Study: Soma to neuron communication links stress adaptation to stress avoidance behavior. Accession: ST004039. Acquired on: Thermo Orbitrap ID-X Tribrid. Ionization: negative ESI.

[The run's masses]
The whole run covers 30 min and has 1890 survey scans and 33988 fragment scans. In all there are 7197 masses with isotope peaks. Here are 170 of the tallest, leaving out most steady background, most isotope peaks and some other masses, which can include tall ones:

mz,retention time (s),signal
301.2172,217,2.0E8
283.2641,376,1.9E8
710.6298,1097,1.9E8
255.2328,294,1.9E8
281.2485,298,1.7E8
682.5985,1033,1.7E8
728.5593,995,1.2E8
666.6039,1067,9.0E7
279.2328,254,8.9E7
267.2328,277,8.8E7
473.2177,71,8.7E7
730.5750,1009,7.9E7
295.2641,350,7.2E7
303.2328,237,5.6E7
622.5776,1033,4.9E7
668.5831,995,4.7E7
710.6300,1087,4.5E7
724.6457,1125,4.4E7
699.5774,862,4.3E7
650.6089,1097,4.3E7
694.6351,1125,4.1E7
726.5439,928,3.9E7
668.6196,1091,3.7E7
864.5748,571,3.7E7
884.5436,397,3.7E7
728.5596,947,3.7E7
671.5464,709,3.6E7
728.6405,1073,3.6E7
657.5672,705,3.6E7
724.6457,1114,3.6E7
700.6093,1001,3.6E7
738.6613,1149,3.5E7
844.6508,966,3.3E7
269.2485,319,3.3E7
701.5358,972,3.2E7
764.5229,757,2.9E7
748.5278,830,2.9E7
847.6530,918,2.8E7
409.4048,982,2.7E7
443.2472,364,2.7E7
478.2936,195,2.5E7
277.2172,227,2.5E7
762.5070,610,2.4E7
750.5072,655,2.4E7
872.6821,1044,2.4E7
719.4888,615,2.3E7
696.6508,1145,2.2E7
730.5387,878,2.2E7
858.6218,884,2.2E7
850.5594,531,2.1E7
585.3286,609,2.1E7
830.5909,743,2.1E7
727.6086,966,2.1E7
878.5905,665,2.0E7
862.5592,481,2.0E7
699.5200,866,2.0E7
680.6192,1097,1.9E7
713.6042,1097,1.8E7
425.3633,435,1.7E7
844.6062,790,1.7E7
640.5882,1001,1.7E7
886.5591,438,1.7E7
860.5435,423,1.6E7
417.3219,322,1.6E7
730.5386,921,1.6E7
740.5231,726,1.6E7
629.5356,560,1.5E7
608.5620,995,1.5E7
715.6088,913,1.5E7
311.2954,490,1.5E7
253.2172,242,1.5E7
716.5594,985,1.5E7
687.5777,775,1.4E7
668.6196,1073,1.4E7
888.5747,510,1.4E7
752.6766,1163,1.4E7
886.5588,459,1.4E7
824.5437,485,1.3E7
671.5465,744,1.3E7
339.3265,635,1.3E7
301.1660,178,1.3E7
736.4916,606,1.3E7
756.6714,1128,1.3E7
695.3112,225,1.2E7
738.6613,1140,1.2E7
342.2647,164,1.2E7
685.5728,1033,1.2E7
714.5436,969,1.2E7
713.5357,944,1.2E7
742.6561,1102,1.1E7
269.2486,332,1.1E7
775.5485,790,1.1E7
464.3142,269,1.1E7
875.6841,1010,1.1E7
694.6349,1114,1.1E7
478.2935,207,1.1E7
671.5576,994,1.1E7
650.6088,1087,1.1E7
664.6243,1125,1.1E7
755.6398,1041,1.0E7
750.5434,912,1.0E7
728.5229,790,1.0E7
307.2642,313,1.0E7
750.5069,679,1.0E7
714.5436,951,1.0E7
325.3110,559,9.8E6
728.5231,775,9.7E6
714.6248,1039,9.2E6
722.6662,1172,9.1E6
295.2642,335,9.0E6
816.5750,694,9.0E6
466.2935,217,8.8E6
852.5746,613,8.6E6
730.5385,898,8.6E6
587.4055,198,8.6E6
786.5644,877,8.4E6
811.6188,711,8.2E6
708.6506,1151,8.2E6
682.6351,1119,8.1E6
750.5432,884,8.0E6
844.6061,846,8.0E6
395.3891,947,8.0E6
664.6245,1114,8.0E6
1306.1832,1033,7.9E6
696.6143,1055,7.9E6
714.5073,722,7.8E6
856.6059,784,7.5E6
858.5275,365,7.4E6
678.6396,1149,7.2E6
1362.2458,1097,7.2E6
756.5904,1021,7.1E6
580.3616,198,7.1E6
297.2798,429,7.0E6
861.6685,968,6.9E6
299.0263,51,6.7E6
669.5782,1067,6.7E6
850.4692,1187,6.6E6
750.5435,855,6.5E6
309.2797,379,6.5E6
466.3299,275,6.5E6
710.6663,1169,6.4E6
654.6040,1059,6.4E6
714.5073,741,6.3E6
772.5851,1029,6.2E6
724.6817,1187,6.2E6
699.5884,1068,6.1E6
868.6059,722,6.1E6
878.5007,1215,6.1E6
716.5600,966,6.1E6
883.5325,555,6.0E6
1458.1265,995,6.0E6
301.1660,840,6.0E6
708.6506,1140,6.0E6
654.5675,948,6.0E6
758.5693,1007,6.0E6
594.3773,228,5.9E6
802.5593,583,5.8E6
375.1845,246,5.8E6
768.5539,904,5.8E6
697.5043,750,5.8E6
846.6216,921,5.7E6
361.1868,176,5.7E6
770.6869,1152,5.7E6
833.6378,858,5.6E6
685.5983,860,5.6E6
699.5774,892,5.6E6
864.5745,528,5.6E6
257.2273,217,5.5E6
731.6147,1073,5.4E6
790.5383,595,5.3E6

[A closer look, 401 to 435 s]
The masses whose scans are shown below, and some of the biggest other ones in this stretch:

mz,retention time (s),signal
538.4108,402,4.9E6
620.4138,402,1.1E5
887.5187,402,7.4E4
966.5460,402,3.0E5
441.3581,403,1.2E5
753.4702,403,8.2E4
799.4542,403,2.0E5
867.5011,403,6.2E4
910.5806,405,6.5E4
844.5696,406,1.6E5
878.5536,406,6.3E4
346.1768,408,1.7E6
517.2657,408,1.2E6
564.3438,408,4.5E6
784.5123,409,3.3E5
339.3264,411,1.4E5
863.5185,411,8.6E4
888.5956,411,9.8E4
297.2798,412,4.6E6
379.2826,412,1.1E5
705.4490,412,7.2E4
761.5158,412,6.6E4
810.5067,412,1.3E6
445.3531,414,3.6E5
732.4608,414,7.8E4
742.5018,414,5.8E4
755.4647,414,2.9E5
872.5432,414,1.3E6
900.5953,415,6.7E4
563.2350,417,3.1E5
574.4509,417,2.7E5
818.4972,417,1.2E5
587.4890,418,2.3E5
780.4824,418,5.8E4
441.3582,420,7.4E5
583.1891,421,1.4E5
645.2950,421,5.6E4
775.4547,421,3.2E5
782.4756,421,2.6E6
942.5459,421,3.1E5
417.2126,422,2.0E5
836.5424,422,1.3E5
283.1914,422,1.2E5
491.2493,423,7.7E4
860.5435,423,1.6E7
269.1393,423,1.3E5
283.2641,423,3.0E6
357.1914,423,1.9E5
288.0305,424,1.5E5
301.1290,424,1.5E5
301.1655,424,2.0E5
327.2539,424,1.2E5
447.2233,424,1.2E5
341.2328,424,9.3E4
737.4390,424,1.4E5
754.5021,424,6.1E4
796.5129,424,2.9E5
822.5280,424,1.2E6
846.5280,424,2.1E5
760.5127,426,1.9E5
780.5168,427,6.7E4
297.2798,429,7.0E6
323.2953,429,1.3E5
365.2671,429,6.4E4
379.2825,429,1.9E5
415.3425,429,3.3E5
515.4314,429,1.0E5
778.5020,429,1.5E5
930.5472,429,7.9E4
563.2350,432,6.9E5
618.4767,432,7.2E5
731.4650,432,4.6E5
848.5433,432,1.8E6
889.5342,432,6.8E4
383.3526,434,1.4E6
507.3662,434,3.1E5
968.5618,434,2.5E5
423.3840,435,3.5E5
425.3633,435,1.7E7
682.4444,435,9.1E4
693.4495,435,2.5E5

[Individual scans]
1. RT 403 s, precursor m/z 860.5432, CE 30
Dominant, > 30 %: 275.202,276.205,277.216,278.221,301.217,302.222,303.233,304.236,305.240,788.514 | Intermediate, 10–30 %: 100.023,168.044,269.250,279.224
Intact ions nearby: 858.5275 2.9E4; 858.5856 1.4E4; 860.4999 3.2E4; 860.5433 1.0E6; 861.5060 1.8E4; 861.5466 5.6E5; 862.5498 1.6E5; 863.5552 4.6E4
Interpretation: Ion formula probably C48H79NO10P-.

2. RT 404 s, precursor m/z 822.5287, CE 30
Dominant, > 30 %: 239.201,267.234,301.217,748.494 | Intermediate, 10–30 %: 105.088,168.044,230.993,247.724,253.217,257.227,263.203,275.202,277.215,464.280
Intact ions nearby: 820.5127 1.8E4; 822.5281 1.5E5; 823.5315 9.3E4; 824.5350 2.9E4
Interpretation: [M+CH3COO]- of PC 15:1_20:5, C43H74NO8P (rule-based lipid annotation). Chain lengths come from the fragments; sn-positions and double-bond positions are open.
Assigned peaks:
748.494 C42H71NO8P- (C3H6O2 lost)
301.217 C20H29O2-
275.202 C18H27O2-
267.234 C17H31O2-
257.227 C19H29-
253.217 C16H29O2-
239.201 C15H27O2-

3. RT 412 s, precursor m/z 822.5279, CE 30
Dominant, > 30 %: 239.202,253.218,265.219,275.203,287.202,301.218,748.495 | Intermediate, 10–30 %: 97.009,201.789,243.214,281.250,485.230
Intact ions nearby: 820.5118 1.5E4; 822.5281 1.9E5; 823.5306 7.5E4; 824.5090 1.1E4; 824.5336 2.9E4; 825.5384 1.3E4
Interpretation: Lipid: PC 35:6 (C43H74NO8P, [M+CH3COO]-). Sum composition; the individual chains are not resolved.
Assigned peaks:
485.230 C24H38O8P-
301.218 C20H29O2-
287.202 C19H27O2-
253.218 C16H29O2-
239.202 C15H27O2-

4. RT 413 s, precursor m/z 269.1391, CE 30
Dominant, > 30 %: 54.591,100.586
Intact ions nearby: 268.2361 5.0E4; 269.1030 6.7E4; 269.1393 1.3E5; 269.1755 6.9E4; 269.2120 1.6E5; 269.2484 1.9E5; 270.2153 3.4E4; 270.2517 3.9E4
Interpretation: Composition C14H21O5-; not identified further. A better scan would help confirm this. The spectrum may be mixed.

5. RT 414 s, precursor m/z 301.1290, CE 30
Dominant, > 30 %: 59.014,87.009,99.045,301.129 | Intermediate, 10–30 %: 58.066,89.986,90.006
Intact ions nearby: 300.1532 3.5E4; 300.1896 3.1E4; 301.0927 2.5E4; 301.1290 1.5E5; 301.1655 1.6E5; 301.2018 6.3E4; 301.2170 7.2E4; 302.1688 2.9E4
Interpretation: Ion formula probably C14H21O7-. Confidence 0.87. The spectrum may be mixed.
Assigned peaks:
301.129 C14H21O7- precursor
99.045 C5H7O2-
87.009 C3H3O3-
59.014 C2H3O2-

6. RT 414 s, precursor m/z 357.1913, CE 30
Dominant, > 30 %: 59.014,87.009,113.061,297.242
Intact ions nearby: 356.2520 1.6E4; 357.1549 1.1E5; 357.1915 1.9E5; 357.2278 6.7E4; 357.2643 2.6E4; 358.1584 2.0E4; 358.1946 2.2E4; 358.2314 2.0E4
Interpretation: Composition C18H29O7-; not identified further. Confidence 0.99.
Assigned peaks:
113.061 C6H9O2-
87.009 C3H3O3-
59.014 C2H3O2-

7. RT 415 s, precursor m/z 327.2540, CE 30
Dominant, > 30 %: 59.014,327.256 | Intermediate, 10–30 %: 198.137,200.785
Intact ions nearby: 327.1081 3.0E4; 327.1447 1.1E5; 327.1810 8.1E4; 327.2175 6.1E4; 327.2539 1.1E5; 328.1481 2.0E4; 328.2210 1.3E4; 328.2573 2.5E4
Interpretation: Composition C19H35O4-; not identified further. Confidence 0.90.
Assigned peaks:
327.256 C19H35O4- precursor
59.014 C2H3O2-

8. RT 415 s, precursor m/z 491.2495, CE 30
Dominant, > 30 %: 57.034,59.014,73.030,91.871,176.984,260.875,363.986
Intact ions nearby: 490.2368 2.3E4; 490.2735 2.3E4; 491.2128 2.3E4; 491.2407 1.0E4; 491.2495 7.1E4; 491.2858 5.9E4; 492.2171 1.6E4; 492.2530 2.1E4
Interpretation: Ion formula probably C23H39O11-. This ion alone may not settle the call. Confidence 0.59. The spectrum may be mixed.
Assigned peaks:
73.030 C3H5O2-
59.014 C2H3O2-
57.034 C3H5O-

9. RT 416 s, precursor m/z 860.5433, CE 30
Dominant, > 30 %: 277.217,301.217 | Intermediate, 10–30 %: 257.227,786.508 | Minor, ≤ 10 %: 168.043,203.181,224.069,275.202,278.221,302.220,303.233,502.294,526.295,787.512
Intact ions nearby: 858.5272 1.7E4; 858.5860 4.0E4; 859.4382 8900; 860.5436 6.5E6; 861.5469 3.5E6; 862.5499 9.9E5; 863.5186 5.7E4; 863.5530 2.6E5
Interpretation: phosphatidylcholine; PC 18:3_20:5; C46H76NO8P; [M+CH3COO]-.
Assigned peaks:
786.508 C45H73NO8P- (C3H6O2 lost)
502.294 C25H45NO7P-
301.217 C20H29O2-
277.217 C18H29O2-
257.227 C19H29-
224.069 C7H15NO5P-
168.043 C4H11NO4P-

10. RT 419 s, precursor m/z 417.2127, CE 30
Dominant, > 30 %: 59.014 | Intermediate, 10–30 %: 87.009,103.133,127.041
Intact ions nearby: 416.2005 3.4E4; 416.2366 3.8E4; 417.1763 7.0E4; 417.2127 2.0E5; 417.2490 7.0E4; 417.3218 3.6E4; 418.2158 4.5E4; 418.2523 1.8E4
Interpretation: Composition C20H33O9-; not identified further. Confidence 0.97.
Assigned peaks:
127.041 C6H7O3-
87.009 C3H3O3-
59.014 C2H3O2-

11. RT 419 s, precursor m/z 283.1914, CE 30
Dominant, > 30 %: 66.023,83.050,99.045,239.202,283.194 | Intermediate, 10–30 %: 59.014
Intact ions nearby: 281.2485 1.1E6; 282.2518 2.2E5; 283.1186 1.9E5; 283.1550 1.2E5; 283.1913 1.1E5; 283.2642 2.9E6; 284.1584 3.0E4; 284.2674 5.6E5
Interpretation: Composition C16H27O4-; not identified further. Confidence 0.97.
Assigned peaks:
283.194 C16H27O4- precursor
239.202 C15H27O2- (CO2 lost)
99.045 C5H7O2-
83.050 C5H7O-
59.014 C2H3O2-

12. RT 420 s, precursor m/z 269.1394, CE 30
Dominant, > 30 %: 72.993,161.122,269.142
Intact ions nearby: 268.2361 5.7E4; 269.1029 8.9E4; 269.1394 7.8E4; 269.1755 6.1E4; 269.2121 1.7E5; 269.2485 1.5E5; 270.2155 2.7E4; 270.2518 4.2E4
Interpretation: Composition C14H21O5-; not identified further. A better scan would help confirm this. The spectrum may be mixed.

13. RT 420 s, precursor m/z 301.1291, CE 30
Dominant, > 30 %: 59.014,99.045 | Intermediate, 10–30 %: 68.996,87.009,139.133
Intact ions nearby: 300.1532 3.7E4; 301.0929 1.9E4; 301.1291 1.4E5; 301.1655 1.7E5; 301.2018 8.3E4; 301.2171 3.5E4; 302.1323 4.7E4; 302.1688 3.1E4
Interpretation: Ion formula probably C14H21O7-. Confidence 0.87. The spectrum may be mixed.
Assigned peaks:
99.045 C5H7O2-
87.009 C3H3O3-
59.014 C2H3O2-

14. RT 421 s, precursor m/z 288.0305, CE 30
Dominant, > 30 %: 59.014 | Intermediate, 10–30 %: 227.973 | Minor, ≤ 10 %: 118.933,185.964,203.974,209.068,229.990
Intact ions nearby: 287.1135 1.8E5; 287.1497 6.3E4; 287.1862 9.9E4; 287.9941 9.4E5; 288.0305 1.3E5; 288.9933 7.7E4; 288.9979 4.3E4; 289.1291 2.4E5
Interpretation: Formula candidates: C11H12Cl2N3O2- 0.43. The spectrum may be mixed.

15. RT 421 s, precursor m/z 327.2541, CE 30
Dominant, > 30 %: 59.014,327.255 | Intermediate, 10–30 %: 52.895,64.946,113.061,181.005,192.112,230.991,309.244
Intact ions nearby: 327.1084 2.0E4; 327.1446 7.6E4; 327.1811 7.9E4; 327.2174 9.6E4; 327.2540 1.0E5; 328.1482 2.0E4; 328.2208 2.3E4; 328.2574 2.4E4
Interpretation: Composition C19H35O4-; not identified further. A better scan would help confirm this. Confidence 0.96. The spectrum may be mixed.
Assigned peaks:
327.255 C19H35O4- precursor
309.244 C19H33O3- (H2O lost)
113.061 C6H9O2-
59.014 C2H3O2-

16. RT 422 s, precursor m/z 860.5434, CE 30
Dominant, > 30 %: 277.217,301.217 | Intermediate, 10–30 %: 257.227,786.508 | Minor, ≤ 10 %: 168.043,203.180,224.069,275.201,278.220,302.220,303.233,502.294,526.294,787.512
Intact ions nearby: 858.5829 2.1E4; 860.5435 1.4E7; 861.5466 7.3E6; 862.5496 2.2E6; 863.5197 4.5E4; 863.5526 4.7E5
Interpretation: PC 18:3_20:5, C46H76NO8P, [M+CH3COO]-; phosphatidylcholine by its class-specific fragments.
Assigned peaks:
786.508 C45H73NO8P- (C3H6O2 lost)
526.294 C27H45NO7P-
502.294 C25H45NO7P-
301.217 C20H29O2-
277.217 C18H29O2-
257.227 C19H29-
224.069 C7H15NO5P-
168.043 C4H11NO4P-

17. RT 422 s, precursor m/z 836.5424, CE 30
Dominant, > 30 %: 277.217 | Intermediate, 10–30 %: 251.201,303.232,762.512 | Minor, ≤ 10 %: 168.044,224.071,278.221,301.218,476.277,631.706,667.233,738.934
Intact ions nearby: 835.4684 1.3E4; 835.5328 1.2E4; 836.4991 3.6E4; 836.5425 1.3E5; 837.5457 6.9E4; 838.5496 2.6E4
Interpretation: [M+CH3COO]- of PC 18:3_18:3, C44H76NO8P (rule-based lipid annotation). Double-bond positions are not determined.
Assigned peaks:
303.232 C20H31O2-
277.217 C18H29O2-
251.201 C16H27O2-
168.044 C4H11NO4P-

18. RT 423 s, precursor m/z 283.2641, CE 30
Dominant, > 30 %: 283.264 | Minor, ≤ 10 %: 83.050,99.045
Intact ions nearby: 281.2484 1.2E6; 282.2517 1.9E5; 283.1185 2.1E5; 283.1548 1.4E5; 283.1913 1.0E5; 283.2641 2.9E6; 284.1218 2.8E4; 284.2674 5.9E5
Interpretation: Composition C18H35O2-; not identified further. May be an in-source fragment. Confidence 1.00.
Assigned peaks:
283.264 C18H35O2- precursor
99.045 C5H7O2-
83.050 C5H7O-

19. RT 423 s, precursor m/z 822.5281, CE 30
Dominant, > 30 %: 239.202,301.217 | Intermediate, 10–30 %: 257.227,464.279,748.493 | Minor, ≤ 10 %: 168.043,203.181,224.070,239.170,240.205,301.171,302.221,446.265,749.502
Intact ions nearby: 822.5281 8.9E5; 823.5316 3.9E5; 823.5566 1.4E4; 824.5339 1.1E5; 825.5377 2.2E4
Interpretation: The fragments point to phosphatidylcholine: PC 15:1_20:5, C43H74NO8P, [M+CH3COO]-.
Assigned peaks:
748.493 C42H71NO8P- (C3H6O2 lost)
464.279 C22H43NO7P-
301.217 C20H29O2-
257.227 C19H29-
239.202 C15H27O2-
224.070 C7H15NO5P-
168.043 C4H11NO4P-

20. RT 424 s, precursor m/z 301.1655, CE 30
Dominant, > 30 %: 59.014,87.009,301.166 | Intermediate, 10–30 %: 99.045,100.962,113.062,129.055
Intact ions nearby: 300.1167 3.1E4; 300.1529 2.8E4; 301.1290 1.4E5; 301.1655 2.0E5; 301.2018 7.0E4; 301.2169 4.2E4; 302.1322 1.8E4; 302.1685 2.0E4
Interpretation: Composition C15H25O6-; not identified further. Confidence 1.00.
Assigned peaks:
301.166 C15H25O6- precursor
129.055 C6H9O3-
99.045 C5H7O2-
87.009 C3H3O3-
59.014 C2H3O2-

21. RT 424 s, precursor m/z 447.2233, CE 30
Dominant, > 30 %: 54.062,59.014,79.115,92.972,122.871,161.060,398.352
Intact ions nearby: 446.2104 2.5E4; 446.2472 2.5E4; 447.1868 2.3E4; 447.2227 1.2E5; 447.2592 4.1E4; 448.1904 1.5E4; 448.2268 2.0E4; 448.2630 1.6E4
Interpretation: Ion formula probably C21H35O10-. Much of the strong signal is not assigned to this ion.

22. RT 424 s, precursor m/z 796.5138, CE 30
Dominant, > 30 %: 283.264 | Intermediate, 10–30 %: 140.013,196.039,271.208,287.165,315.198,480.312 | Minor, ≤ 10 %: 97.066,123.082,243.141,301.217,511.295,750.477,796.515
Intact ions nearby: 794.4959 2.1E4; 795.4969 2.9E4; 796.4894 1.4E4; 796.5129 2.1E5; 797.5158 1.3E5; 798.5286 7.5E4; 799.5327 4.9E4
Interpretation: Likely formula C43H76NO10P ([M-H]-, ion C43H75NO10P-). Confidence 0.94.
Assigned peaks:
796.515 C43H75NO10P- precursor
301.217 C20H29O2-
287.165 C18H23O3-
283.264 C18H35O2-
271.208 C19H27O-
123.082 C8H11O-
97.066 C6H9O-

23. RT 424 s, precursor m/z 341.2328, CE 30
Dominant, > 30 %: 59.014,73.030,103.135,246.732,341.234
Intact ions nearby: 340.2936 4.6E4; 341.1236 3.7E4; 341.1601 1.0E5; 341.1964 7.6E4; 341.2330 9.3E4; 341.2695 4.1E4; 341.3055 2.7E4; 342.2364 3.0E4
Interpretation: Composition C19H33O5-; not identified further. May be an in-source fragment. Confidence 0.90.
Assigned peaks:
341.234 C19H33O5- precursor
73.030 C3H5O2-
59.014 C2H3O2-

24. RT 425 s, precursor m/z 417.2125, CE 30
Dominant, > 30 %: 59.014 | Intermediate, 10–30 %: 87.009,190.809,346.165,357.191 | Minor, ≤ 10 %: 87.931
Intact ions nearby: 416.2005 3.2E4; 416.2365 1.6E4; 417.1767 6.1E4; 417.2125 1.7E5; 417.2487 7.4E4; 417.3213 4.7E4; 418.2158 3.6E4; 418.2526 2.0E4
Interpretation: Composition C20H33O9-; not identified further. Confidence 0.98.
Assigned peaks:
357.191 C18H29O7- (C2H4O2 lost)
87.009 C3H3O3-
59.014 C2H3O2-

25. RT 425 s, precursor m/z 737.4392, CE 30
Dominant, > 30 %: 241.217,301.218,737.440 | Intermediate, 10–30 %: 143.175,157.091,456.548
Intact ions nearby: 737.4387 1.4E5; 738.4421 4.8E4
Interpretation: Ion formula probably C40H66O10P-.
Assigned peaks:
737.440 C40H66O10P- precursor
301.218 C20H29O2-
241.217 C15H29O2-

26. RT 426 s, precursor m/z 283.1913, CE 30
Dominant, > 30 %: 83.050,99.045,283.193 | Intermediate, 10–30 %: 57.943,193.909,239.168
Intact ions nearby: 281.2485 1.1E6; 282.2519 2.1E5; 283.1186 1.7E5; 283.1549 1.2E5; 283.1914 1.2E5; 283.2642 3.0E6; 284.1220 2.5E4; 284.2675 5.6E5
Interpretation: Composition C16H27O4-; not identified further. Confidence 0.90.
Assigned peaks:
283.193 C16H27O4- precursor
99.045 C5H7O2-
83.050 C5H7O-

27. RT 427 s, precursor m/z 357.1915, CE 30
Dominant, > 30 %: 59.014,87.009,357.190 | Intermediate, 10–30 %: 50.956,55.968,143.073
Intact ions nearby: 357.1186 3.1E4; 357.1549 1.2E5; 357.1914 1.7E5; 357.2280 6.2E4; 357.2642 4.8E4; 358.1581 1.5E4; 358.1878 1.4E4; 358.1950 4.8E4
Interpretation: Composition C18H29O7-; not identified further. Confidence 0.91.
Assigned peaks:
357.190 C18H29O7- precursor
87.009 C3H3O3-
59.014 C2H3O2-

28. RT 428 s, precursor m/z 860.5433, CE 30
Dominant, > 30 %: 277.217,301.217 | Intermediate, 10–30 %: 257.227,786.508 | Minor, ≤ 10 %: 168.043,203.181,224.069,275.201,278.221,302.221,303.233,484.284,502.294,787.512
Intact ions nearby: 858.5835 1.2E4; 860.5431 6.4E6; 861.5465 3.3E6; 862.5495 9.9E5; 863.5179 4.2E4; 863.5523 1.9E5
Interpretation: PC 18:3_20:5, C46H76NO8P, [M+CH3COO]-; phosphatidylcholine by its class-specific fragments.
Assigned peaks:
786.508 C45H73NO8P- (C3H6O2 lost)
502.294 C25H45NO7P-
301.217 C20H29O2-
277.217 C18H29O2-
257.227 C19H29-
224.069 C7H15NO5P-
168.043 C4H11NO4P-

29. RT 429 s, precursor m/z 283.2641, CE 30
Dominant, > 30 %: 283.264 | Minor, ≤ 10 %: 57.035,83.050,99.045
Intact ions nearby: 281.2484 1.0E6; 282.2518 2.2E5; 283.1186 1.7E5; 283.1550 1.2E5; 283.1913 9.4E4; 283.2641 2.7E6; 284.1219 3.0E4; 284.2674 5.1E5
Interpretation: Composition C18H35O2-; not identified further. May be an in-source fragment. Confidence 0.99.
Assigned peaks:
283.264 C18H35O2- precursor
99.045 C5H7O2-
83.050 C5H7O-
57.035 C3H5O-

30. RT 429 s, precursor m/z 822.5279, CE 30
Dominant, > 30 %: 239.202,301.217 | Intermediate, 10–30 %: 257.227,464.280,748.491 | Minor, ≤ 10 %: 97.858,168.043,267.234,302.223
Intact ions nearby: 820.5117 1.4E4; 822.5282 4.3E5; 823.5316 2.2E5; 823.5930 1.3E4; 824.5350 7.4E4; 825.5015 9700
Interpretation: Fragments are those of a phosphatidylcholine. Mass fits PC 15:1_20:5, C43H74NO8P, as [M+CH3COO]-. Chain lengths come from the fragments; sn-positions and double-bond positions are open.
Assigned peaks:
748.491 C42H71NO8P- (C3H6O2 lost)
301.217 C20H29O2-
257.227 C19H29-
239.202 C15H27O2-
168.043 C4H11NO4P-

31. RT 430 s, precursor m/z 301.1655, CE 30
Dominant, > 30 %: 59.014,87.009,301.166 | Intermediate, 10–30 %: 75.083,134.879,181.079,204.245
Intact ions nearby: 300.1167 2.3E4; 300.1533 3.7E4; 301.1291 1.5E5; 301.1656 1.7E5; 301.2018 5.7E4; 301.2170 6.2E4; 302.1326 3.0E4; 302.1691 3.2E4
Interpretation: Ion formula probably C15H25O6-. Confidence 0.84. The spectrum may be mixed.
Assigned peaks:
301.166 C15H25O6- precursor
87.009 C3H3O3-
59.014 C2H3O2-

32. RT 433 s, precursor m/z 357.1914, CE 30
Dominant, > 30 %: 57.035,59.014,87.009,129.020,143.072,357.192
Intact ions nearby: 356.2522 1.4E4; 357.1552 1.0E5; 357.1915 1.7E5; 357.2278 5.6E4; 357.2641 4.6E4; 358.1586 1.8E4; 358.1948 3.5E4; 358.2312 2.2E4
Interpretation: Composition C18H29O7-; not identified further. Confidence 0.99.
Assigned peaks:
357.192 C18H29O7- precursor
143.072 C7H11O3-
129.020 C5H5O4-
87.009 C3H3O3-
59.014 C2H3O2-
57.035 C3H5O-

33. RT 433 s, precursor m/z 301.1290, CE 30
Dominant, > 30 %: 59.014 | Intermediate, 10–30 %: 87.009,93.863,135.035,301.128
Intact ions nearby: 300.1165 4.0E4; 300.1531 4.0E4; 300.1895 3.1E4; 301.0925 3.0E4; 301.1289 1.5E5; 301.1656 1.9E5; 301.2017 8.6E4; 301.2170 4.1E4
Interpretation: Composition C14H21O7-; not identified further. A better scan would help confirm this. Confidence 0.97. The spectrum may be mixed.
Assigned peaks:
301.128 C14H21O7- precursor
87.009 C3H3O3-
59.014 C2H3O2-

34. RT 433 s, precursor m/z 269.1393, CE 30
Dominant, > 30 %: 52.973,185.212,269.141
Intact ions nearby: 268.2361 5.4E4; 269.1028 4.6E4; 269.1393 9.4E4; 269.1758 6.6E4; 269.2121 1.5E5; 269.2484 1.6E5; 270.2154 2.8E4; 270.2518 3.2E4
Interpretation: Ion formula probably C14H21O5-. A better scan would help confirm this. The spectrum may be mixed.

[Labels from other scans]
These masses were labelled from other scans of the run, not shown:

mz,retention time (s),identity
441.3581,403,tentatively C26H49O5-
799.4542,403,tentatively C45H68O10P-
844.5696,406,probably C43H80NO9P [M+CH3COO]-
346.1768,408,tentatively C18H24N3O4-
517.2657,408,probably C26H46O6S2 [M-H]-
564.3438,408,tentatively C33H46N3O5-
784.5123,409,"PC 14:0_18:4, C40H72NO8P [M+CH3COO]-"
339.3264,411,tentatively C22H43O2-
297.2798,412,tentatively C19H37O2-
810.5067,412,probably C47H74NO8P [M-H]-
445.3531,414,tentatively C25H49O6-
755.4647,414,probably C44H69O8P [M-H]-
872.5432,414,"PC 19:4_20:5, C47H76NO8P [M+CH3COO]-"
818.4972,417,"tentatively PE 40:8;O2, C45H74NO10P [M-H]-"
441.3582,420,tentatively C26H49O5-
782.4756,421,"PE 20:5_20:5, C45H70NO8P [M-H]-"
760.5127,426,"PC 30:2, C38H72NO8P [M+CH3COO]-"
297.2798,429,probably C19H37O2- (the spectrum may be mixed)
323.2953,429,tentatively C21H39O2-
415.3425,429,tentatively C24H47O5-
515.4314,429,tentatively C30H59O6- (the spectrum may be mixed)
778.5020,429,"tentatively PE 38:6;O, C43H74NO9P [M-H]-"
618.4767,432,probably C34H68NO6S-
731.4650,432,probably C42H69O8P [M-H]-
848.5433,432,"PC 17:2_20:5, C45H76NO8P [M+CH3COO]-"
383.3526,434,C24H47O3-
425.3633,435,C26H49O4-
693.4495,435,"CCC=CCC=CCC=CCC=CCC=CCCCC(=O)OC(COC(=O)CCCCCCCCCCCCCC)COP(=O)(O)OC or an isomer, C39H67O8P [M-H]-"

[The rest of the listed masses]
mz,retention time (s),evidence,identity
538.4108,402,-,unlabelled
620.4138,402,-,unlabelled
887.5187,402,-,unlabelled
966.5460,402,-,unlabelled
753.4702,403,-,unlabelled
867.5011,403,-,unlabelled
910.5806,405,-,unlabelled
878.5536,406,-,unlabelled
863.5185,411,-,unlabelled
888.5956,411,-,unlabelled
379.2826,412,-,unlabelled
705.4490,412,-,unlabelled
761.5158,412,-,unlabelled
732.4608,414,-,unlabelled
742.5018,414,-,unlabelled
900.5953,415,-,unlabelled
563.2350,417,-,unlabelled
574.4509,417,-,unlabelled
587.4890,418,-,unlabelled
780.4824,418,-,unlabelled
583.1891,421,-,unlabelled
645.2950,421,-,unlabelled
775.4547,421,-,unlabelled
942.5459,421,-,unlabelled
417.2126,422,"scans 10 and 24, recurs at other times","C20H33O9- (perhaps background, or a peak's tail)"
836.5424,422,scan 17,"PC 18:3_18:3, C44H76NO8P [M+CH3COO]-"
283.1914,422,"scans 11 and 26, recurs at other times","C16H27O4- (perhaps background, or a peak's tail)"
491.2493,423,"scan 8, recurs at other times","tentatively C23H39O11- (the spectrum may be mixed) (perhaps background, or a peak's tail)"
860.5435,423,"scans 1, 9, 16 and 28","PC 18:3_20:5, C46H76NO8P [M+CH3COO]-"
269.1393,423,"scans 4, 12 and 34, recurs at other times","probably C14H21O5- (the spectrum may be mixed) (perhaps background, or a peak's tail)"
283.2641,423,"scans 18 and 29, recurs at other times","C18H35O2- (perhaps background, or a peak's tail)"
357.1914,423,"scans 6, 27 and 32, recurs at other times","C18H29O7- (perhaps background, or a peak's tail)"
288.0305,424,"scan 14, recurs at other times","unlabelled (perhaps background, or a peak's tail)"
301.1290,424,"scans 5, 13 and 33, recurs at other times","tentatively C14H21O7- (the spectrum may be mixed) (perhaps background, or a peak's tail)"
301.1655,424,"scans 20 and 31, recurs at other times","C15H25O6- (perhaps background, or a peak's tail)"
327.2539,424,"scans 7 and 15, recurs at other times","C19H35O4- (perhaps background, or a peak's tail)"
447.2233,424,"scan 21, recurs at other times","tentatively C21H35O10- (the spectrum may be mixed) (perhaps background, or a peak's tail)"
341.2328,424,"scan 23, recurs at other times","C19H33O5- (perhaps background, or a peak's tail)"
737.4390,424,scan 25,tentatively C40H66O10P-
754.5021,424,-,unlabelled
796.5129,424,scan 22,probably C43H76NO10P [M-H]-
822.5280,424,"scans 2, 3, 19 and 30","PC 15:1_20:5, C43H74NO8P [M+CH3COO]-"
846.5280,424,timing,probably [M+HCOO]- of the molecule that gives 860.5435 (PC 18:3_20:5)
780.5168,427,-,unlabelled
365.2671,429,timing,probably [M-H+HCOONa]- of the molecule that gives 297.2798 (C19H38O2)
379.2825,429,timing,probably [M-H+CH3COONa]- of the molecule that gives 297.2798 (C19H38O2)
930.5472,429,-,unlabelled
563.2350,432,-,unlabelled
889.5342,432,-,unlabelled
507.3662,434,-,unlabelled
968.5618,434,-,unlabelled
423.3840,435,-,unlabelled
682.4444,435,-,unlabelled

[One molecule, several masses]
- At 423 s, 2 masses probably come from one molecule, PC 18:3_20:5 (C46H76NO8P): 860.5435 [M+CH3COO]- and 846.5280 [M+HCOO]-.
- At 429 s, 3 masses probably come from one molecule, C19H38O2: 297.2798 [M-H]-, 365.2671 [M-H+HCOONa]- and 379.2825 [M-H+CH3COONa]-.